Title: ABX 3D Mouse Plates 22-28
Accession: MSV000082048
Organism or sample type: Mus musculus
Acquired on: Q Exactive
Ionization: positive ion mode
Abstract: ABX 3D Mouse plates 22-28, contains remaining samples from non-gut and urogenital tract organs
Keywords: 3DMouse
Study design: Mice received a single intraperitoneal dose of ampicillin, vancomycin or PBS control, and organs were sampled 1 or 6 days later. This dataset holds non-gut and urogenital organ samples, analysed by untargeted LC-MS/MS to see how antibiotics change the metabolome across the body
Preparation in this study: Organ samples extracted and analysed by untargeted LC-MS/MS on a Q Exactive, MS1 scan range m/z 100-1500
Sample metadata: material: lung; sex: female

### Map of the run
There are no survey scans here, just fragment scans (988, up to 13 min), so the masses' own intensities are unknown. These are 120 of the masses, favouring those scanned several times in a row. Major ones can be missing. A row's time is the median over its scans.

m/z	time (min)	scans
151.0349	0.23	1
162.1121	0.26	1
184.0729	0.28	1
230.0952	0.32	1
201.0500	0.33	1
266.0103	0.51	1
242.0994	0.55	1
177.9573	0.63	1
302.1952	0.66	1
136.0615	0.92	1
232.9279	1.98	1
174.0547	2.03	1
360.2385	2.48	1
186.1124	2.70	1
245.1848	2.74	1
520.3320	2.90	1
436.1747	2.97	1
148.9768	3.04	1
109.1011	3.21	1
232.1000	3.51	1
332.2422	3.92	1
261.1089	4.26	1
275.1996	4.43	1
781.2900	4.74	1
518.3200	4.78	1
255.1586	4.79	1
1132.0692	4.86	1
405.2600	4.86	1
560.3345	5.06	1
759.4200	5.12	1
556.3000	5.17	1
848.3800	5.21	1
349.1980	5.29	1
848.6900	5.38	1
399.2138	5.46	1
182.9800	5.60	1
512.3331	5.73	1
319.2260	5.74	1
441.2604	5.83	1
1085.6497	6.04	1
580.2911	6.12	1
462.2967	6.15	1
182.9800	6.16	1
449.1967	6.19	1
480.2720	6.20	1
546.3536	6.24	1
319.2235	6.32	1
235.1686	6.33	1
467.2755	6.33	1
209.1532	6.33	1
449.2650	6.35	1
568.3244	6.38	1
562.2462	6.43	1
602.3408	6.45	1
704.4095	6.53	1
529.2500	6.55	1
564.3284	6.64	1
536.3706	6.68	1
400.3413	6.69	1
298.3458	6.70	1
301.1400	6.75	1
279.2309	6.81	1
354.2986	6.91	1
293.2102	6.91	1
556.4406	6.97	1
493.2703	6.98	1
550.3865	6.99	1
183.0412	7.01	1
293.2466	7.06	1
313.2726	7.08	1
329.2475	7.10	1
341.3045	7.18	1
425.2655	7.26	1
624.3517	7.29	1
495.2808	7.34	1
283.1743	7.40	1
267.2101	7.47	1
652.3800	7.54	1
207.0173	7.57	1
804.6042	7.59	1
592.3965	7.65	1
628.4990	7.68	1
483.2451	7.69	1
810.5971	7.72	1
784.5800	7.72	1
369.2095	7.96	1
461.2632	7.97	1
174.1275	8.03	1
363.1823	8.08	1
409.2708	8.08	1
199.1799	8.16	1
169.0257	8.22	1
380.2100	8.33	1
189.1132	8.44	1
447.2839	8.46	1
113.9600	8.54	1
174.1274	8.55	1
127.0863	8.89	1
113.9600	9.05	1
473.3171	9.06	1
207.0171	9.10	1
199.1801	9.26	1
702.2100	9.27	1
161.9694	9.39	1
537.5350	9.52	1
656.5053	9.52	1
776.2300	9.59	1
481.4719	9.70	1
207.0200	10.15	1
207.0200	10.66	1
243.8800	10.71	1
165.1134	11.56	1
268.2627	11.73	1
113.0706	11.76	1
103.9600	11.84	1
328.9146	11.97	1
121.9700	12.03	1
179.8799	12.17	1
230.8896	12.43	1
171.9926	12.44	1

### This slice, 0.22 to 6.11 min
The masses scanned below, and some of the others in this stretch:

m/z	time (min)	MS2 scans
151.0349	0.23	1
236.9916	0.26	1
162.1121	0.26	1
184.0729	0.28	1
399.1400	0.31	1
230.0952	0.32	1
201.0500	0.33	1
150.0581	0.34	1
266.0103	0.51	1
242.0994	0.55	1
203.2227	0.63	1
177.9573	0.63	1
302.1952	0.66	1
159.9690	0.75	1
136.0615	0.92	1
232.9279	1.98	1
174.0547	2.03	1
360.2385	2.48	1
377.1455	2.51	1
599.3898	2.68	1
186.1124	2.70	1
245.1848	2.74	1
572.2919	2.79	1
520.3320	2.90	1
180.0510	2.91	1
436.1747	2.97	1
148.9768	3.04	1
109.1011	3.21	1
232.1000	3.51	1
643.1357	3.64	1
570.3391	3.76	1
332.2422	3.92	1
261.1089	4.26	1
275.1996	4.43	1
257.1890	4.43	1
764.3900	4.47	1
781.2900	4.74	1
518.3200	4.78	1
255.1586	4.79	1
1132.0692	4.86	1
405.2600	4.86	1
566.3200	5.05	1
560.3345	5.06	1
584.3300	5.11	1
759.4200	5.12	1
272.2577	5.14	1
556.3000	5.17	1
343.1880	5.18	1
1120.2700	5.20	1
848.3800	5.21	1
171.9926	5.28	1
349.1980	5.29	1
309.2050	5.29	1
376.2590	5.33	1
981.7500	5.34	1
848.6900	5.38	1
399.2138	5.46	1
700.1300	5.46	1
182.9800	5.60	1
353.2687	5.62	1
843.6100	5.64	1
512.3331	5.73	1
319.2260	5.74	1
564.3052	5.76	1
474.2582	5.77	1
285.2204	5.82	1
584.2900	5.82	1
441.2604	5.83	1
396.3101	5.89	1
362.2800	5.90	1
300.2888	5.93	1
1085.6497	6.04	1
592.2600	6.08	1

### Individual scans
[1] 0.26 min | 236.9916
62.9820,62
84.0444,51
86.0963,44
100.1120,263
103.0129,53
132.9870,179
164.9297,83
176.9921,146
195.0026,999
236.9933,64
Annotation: Low-mass fragments fit 84.0444 C4H6NO+. Formula: undetermined. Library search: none.

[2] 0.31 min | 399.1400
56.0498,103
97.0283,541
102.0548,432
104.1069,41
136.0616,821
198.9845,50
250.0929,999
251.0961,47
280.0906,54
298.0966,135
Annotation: Low-mass fragments fit 136.0616 C5H6N5+, 102.0548 C4H8NO2+, 97.0283 C5H5O2+, 56.0498 C3H6N+. Tentative formulas, best first: C18H19N6O5+, score 0.13. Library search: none.

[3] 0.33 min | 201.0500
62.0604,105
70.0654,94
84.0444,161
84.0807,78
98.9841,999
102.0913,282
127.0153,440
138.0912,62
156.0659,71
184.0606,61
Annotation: Low-mass fragments fit 84.0444 C4H6NO+, 70.0654 C4H8N+, 62.0604 C2H8NO+. Formula: undetermined. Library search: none.

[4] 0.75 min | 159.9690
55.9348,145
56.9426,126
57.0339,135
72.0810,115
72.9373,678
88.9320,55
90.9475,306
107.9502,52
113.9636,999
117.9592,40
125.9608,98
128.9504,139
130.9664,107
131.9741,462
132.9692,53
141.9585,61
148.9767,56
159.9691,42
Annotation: Reads as inorganic or metal-containing ion.

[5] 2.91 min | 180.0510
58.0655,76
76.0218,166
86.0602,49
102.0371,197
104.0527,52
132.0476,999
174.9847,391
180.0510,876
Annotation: Ion formula probably C6H14NOS2+.
Candidates for C6H13NOS2 [M+H]+, with the chance of each: N-ethyl-N-[methylsulfanyl(sulfinyl)methyl]ethanamine, CCN(CC)C(SC)=S=O: 19% | something else: 81%
Assigned peaks: 58.0655: C3H8N+ | 76.0218: C2H6NS+ | 86.0602: C4H8NO+ (C2H6S2 lost) | 102.0371: C4H8NS+ (C2H6OS lost) | 104.0527: C4H10NS+ (C2H4OS lost) | 132.0476: C5H10NOS+ (CH4S lost) | 180.0510: C6H14NOS2+ (precursor)

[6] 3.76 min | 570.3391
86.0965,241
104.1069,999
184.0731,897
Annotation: Tentatively the lipid LPC 18:1;O3 (C26H52NO10P, [M+H]+).
Assigned peaks: 86.0965: C5H12N+ | 104.1069: C5H14NO+ | 184.0731: C5H15NO4P+

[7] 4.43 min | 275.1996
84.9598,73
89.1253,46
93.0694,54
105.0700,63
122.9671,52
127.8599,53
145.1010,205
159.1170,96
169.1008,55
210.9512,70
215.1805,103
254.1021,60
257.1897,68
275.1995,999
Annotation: Ion formula probably C18H27O2+.

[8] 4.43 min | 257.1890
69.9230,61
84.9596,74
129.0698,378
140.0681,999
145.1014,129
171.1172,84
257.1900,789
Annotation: Ion formula C18H25O+; adduct and structure open. This scan alone may not settle the call.

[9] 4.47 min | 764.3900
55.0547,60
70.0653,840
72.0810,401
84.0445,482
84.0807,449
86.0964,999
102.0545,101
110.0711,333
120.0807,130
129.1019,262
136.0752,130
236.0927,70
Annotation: Low-mass fragments fit 136.0752 C8H10NO+, 129.1019 C6H13N2O+, 120.0807 C8H10N+, 110.0711 C5H8N3+, 102.0545 C4H8NO2+, 86.0964 C5H12N+, 84.0807 C5H10N+, 84.0445 C4H6NO+, 72.0810 C4H10N+, 70.0653 C4H8N+, 55.0547 C4H7+. Formula: undetermined. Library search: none.

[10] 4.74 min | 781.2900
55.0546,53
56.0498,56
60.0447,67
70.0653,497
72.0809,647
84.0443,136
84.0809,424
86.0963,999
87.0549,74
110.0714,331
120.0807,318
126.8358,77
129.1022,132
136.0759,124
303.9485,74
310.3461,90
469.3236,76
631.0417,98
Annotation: Low-mass fragments fit 136.0759 C8H10NO+, 129.1022 C6H13N2O+, 120.0807 C8H10N+, 110.0714 C5H8N3+, 87.0549 C3H7N2O+, 86.0963 C5H12N+, 84.0809 C5H10N+, 84.0443 C4H6NO+, 72.0809 C4H10N+, 70.0653 C4H8N+, 60.0447 C2H6NO+, 56.0498 C3H6N+, 55.0546 C4H7+. Formula: undetermined. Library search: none.

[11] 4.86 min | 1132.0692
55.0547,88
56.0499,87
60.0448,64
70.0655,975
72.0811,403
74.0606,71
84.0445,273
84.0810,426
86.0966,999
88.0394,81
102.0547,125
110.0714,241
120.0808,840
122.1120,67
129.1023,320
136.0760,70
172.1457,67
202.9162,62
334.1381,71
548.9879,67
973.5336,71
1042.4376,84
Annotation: Low-mass fragments fit 136.0760 C8H10NO+, 129.1023 C6H13N2O+, 120.0808 C8H10N+, 110.0714 C5H8N3+, 102.0547 C4H8NO2+, 88.0394 C3H6NO2+, 86.0966 C5H12N+, 84.0810 C5H10N+, 84.0445 C4H6NO+, 74.0606 C3H8NO+, 72.0811 C4H10N+, 70.0655 C4H8N+, 60.0448 C2H6NO+, 56.0499 C3H6N+, 55.0547 C4H7+. Formula: undetermined. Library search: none.

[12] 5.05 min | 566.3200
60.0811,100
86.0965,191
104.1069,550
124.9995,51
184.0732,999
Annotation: Ion formula probably C30H49NO7P+.
Assigned peaks: 60.0811: C3H10N+ | 86.0965: C5H12N+ | 104.1069: C5H14NO+ | 124.9995: C2H6O4P+ | 184.0732: C5H15NO4P+

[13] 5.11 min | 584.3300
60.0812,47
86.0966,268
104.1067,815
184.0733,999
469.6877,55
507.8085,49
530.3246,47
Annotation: Tentatively the lipid LPC 22:6;O (C30H50NO8P, [M+H]+).
Assigned peaks: 60.0812: C3H10N+ | 86.0966: C5H12N+ | 104.1067: C5H14NO+ | 184.0733: C5H15NO4P+ | 530.3246: C27H49NO7P+ (C3H2O lost)

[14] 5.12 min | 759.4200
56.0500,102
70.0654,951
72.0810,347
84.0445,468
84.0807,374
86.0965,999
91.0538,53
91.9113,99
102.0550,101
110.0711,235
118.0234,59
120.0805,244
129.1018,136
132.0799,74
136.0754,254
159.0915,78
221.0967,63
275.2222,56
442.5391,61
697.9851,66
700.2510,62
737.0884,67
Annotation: Low-mass fragments fit 159.0915 C10H11N2+, 136.0754 C8H10NO+, 129.1018 C6H13N2O+, 120.0805 C8H10N+, 110.0711 C5H8N3+, 102.0550 C4H8NO2+, 91.0538 C7H7+, 86.0965 C5H12N+, 84.0807 C5H10N+, 84.0445 C4H6NO+, 72.0810 C4H10N+, 70.0654 C4H8N+, 56.0500 C3H6N+. Formula: undetermined. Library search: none.

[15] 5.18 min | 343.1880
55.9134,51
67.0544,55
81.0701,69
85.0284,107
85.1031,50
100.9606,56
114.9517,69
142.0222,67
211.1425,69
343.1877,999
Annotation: Ion formula probably C19H28NaO4+. Another ion of the same compound would help confirm this.

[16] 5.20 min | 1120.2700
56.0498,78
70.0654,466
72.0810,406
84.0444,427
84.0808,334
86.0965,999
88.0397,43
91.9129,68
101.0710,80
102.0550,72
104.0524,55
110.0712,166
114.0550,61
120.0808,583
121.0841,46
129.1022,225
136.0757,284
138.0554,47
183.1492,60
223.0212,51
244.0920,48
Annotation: Low-mass fragments fit 136.0757 C8H10NO+, 129.1022 C6H13N2O+, 120.0808 C8H10N+, 114.0550 C5H8NO2+, 110.0712 C5H8N3+, 102.0550 C4H8NO2+, 101.0710 C4H9N2O+, 86.0965 C5H12N+, 84.0808 C5H10N+, 84.0444 C4H6NO+, 72.0810 C4H10N+, 70.0654 C4H8N+, 56.0498 C3H6N+. Formula: undetermined. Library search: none.

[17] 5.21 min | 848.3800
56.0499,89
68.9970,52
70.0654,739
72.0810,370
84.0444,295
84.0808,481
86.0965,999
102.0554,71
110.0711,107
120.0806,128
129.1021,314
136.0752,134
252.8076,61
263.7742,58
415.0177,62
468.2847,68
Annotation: Low-mass fragments fit 136.0752 C8H10NO+, 129.1021 C6H13N2O+, 120.0806 C8H10N+, 110.0711 C5H8N3+, 102.0554 C4H8NO2+, 86.0965 C5H12N+, 84.0808 C5H10N+, 84.0444 C4H6NO+, 72.0810 C4H10N+, 70.0654 C4H8N+, 56.0499 C3H6N+. Formula: undetermined. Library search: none.

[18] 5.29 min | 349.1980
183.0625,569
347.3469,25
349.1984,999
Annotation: Ion formula probably C18H30NaO5+.
Assigned peaks: 183.0625: C7H12NaO4+ | 349.1984: C18H30NaO5+ (precursor)

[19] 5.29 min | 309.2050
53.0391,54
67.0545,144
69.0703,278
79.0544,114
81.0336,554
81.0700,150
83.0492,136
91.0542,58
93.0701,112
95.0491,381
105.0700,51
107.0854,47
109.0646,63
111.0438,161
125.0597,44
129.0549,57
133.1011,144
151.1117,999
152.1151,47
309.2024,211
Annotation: Ion formula probably C18H29O4+.
Assigned peaks: 53.0391: C4H5+ | 67.0545: C5H7+ | 69.0703: C5H9+ | 79.0544: C6H7+ | 81.0336: C5H5O+ | 81.0700: C6H9+ | 83.0492: C5H7O+ | 91.0542: C7H7+ | 93.0701: C7H9+ | 95.0491: C6H7O+ | 105.0700: C8H9+ | 107.0854: C8H11+ | 109.0646: C7H9O+ | 111.0438: C6H7O2+ | 125.0597: C7H9O2+ | 129.0549: C6H9O3+ | 133.1011: C10H13+ | 151.1117: C10H15O+ | 309.2024: C18H29O4+ (precursor)

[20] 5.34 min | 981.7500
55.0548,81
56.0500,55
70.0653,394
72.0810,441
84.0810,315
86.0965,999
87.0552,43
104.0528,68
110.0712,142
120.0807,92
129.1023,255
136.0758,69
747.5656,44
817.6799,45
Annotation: Low-mass fragments fit 136.0758 C8H10NO+, 129.1023 C6H13N2O+, 120.0807 C8H10N+, 110.0712 C5H8N3+, 86.0965 C5H12N+, 84.0810 C5H10N+, 72.0810 C4H10N+, 70.0653 C4H8N+, 55.0548 C4H7+. Formula: undetermined. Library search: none.

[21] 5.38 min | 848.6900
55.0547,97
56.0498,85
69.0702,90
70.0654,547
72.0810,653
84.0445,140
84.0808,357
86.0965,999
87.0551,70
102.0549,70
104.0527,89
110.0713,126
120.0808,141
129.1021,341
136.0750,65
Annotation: Low-mass fragments fit 129.1021 C6H13N2O+, 120.0808 C8H10N+, 110.0713 C5H8N3+, 102.0549 C4H8NO2+, 87.0551 C3H7N2O+, 86.0965 C5H12N+, 84.0808 C5H10N+, 84.0445 C4H6NO+, 72.0810 C4H10N+, 70.0654 C4H8N+, 69.0702 C5H9+, 56.0498 C3H6N+, 55.0547 C4H7+. Formula: undetermined. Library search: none.

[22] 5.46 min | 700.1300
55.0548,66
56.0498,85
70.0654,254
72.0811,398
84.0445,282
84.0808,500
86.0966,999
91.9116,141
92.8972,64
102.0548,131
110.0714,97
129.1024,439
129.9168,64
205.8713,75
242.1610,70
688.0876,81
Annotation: Low-mass fragments fit 129.1024 C6H13N2O+, 110.0714 C5H8N3+, 102.0548 C4H8NO2+, 86.0966 C5H12N+, 84.0808 C5H10N+, 84.0445 C4H6NO+, 72.0811 C4H10N+, 70.0654 C4H8N+, 56.0498 C3H6N+, 55.0548 C4H7+. Tentative formulas, best first: C23H30N3O22+, score 0.10. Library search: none.

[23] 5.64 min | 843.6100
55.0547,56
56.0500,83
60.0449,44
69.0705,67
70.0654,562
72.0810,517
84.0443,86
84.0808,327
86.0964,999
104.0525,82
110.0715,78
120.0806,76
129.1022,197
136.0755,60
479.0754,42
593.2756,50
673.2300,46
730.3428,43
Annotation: Low-mass fragments fit 136.0755 C8H10NO+, 129.1022 C6H13N2O+, 120.0806 C8H10N+, 110.0715 C5H8N3+, 86.0964 C5H12N+, 84.0808 C5H10N+, 84.0443 C4H6NO+, 72.0810 C4H10N+, 70.0654 C4H8N+, 56.0500 C3H6N+, 55.0547 C4H7+. Formula: undetermined. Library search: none.

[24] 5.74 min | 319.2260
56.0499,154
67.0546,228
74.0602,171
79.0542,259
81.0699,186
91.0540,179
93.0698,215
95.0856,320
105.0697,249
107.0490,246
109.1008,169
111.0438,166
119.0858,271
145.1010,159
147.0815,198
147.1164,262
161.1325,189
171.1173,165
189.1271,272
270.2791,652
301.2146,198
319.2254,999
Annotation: Ion formula C20H31O3+; adduct and structure open.
Assigned peaks: 67.0546: C5H7+ | 79.0542: C6H7+ | 81.0699: C6H9+ | 91.0540: C7H7+ | 93.0698: C7H9+ | 95.0856: C7H11+ | 105.0697: C8H9+ | 107.0490: C7H7O+ | 109.1008: C8H13+ | 111.0438: C6H7O2+ | 119.0858: C9H11+ | 145.1010: C11H13+ | 147.1164: C11H15+ | 161.1325: C12H17+ | 171.1173: C13H15+ | 189.1271: C13H17O+ | 319.2254: C20H31O3+ (precursor)

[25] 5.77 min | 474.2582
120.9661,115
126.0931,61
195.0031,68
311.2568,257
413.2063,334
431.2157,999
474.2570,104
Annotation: Tentatively the lipid LPE 16:1 (C21H42NO7P, [M+Na]+).
Assigned peaks: 195.0031: C3H9NaO6P+ | 311.2568: C19H35O3+ | 413.2063: C19H35NaO6P+ (C2H7NO lost) | 431.2157: C19H37NaO7P+ (C2H5N lost) | 474.2570: C21H42NNaO7P+ (precursor)

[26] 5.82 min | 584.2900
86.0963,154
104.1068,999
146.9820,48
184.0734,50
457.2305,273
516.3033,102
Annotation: Low-mass fragments fit 104.1068 C5H14NO+, 86.0963 C5H12N+. Formula: undetermined. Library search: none.

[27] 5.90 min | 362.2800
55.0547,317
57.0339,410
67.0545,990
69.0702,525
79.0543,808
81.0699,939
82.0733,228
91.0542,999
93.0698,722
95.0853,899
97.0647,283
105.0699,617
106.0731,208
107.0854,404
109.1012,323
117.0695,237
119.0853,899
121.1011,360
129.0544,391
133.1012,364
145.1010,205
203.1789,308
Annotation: Low-mass fragments fit 145.1010 C11H13+, 133.1012 C10H13+, 129.0544 C6H9O3+, 121.1011 C9H13+, 119.0853 C9H11+, 117.0695 C9H9+, 109.1012 C8H13+, 107.0854 C8H11+, 105.0699 C8H9+, 97.0647 C6H9O+, 95.0853 C7H11+, 93.0698 C7H9+, 91.0542 C7H7+, 81.0699 C6H9+, 79.0543 C6H7+, 69.0702 C5H9+, 67.0545 C5H7+, 57.0339 C3H5O+, 55.0547 C4H7+. Tentative formulas, best first: C21H36N3O2+, score 0.25. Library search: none. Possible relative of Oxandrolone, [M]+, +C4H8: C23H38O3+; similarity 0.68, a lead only.

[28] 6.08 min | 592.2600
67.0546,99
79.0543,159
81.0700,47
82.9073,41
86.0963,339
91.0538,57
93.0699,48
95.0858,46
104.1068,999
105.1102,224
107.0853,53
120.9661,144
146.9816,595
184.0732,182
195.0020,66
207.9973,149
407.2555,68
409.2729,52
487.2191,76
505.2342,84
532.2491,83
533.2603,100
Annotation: Tentatively the lipid LPS 22:6 (C28H44NO9P, [M+Na]+).
Assigned peaks: 67.0546: C5H7+ | 79.0543: C6H7+ | 81.0700: C6H9+ | 86.0963: C5H12N+ | 91.0538: C7H7+ | 93.0699: C7H9+ | 95.0858: C7H11+ | 104.1068: C5H14NO+ | 107.0853: C8H11+ | 146.9816: C2H5NaO4P+ | 195.0020: C3H9NaO6P+ | 207.9973: C3H8NNaO6P+ | 409.2729: C27H37O3+ | 505.2342: C27H38O7P+

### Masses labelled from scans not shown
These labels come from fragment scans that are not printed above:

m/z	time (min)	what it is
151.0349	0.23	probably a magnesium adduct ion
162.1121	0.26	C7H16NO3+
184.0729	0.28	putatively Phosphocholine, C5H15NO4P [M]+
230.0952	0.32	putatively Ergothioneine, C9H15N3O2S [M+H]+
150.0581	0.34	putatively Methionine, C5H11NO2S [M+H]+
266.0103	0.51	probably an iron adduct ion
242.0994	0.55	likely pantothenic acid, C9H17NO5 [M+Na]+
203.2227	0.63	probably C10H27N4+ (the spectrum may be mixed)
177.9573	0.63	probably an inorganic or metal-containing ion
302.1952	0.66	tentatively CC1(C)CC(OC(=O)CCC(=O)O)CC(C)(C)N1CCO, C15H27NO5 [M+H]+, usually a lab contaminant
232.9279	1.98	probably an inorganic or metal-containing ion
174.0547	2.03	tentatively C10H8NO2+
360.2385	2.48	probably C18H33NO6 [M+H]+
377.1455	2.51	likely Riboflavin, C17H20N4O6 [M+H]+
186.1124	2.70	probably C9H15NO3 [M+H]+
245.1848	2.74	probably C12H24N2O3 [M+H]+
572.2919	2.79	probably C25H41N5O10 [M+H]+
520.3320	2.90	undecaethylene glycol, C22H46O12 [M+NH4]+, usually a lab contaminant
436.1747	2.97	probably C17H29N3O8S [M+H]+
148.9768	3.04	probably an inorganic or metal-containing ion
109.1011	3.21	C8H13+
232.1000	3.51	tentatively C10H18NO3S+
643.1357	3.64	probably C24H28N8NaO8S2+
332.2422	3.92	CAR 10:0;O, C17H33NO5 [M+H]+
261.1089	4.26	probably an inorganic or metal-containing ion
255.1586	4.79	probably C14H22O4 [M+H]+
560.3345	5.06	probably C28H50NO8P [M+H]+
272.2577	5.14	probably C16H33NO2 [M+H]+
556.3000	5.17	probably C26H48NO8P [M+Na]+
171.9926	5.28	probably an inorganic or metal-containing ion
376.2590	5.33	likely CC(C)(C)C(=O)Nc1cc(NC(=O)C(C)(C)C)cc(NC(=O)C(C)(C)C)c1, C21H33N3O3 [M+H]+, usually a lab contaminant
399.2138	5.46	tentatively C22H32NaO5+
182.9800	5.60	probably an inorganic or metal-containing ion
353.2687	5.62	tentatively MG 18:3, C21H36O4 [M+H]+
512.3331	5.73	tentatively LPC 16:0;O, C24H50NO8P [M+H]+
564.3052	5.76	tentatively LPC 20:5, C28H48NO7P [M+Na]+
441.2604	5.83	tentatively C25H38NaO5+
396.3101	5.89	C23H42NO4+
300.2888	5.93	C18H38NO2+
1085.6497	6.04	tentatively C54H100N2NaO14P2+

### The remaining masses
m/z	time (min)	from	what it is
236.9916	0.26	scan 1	unassigned
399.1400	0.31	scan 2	unassigned
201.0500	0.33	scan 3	unassigned
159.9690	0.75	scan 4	probably an inorganic or metal-containing ion
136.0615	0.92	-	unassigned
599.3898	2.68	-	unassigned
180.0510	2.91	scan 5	tentatively C6H14NOS2+
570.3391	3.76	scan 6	tentatively LPC 18:1;O3, C26H52NO10P [M+H]+
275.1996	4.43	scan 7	tentatively C18H27O2+
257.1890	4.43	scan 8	probably C18H25O+
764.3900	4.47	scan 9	unassigned
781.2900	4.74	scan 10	unassigned
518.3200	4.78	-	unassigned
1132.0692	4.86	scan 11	unassigned
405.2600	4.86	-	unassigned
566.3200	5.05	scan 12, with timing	probably [M+H-H2O]+ of the molecule that gives 584.3300 (tentatively LPC 22:6;O)
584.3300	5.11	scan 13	tentatively LPC 22:6;O, C30H50NO8P [M+H]+
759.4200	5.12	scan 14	unassigned
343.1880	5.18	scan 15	tentatively C19H28NaO4+
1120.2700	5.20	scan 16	unassigned
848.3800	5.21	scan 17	unassigned
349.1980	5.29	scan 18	tentatively C18H30NaO5+
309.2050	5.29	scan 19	tentatively C18H29O4+
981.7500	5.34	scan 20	unassigned
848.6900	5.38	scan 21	unassigned
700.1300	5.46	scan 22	unassigned
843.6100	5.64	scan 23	unassigned
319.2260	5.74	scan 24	C20H31O3+
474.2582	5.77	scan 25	tentatively LPE 16:1, C21H42NO7P [M+Na]+
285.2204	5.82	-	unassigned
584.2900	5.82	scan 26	unassigned
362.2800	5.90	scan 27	unassigned
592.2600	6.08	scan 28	tentatively LPS 22:6, C28H44NO9P [M+Na]+

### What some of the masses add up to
- At 5.11 min, 2 masses probably come from one molecule, tentatively LPC 22:6;O (C30H50NO8P): 584.3300 [M+H]+ and 566.3200 [M+H-H2O]+.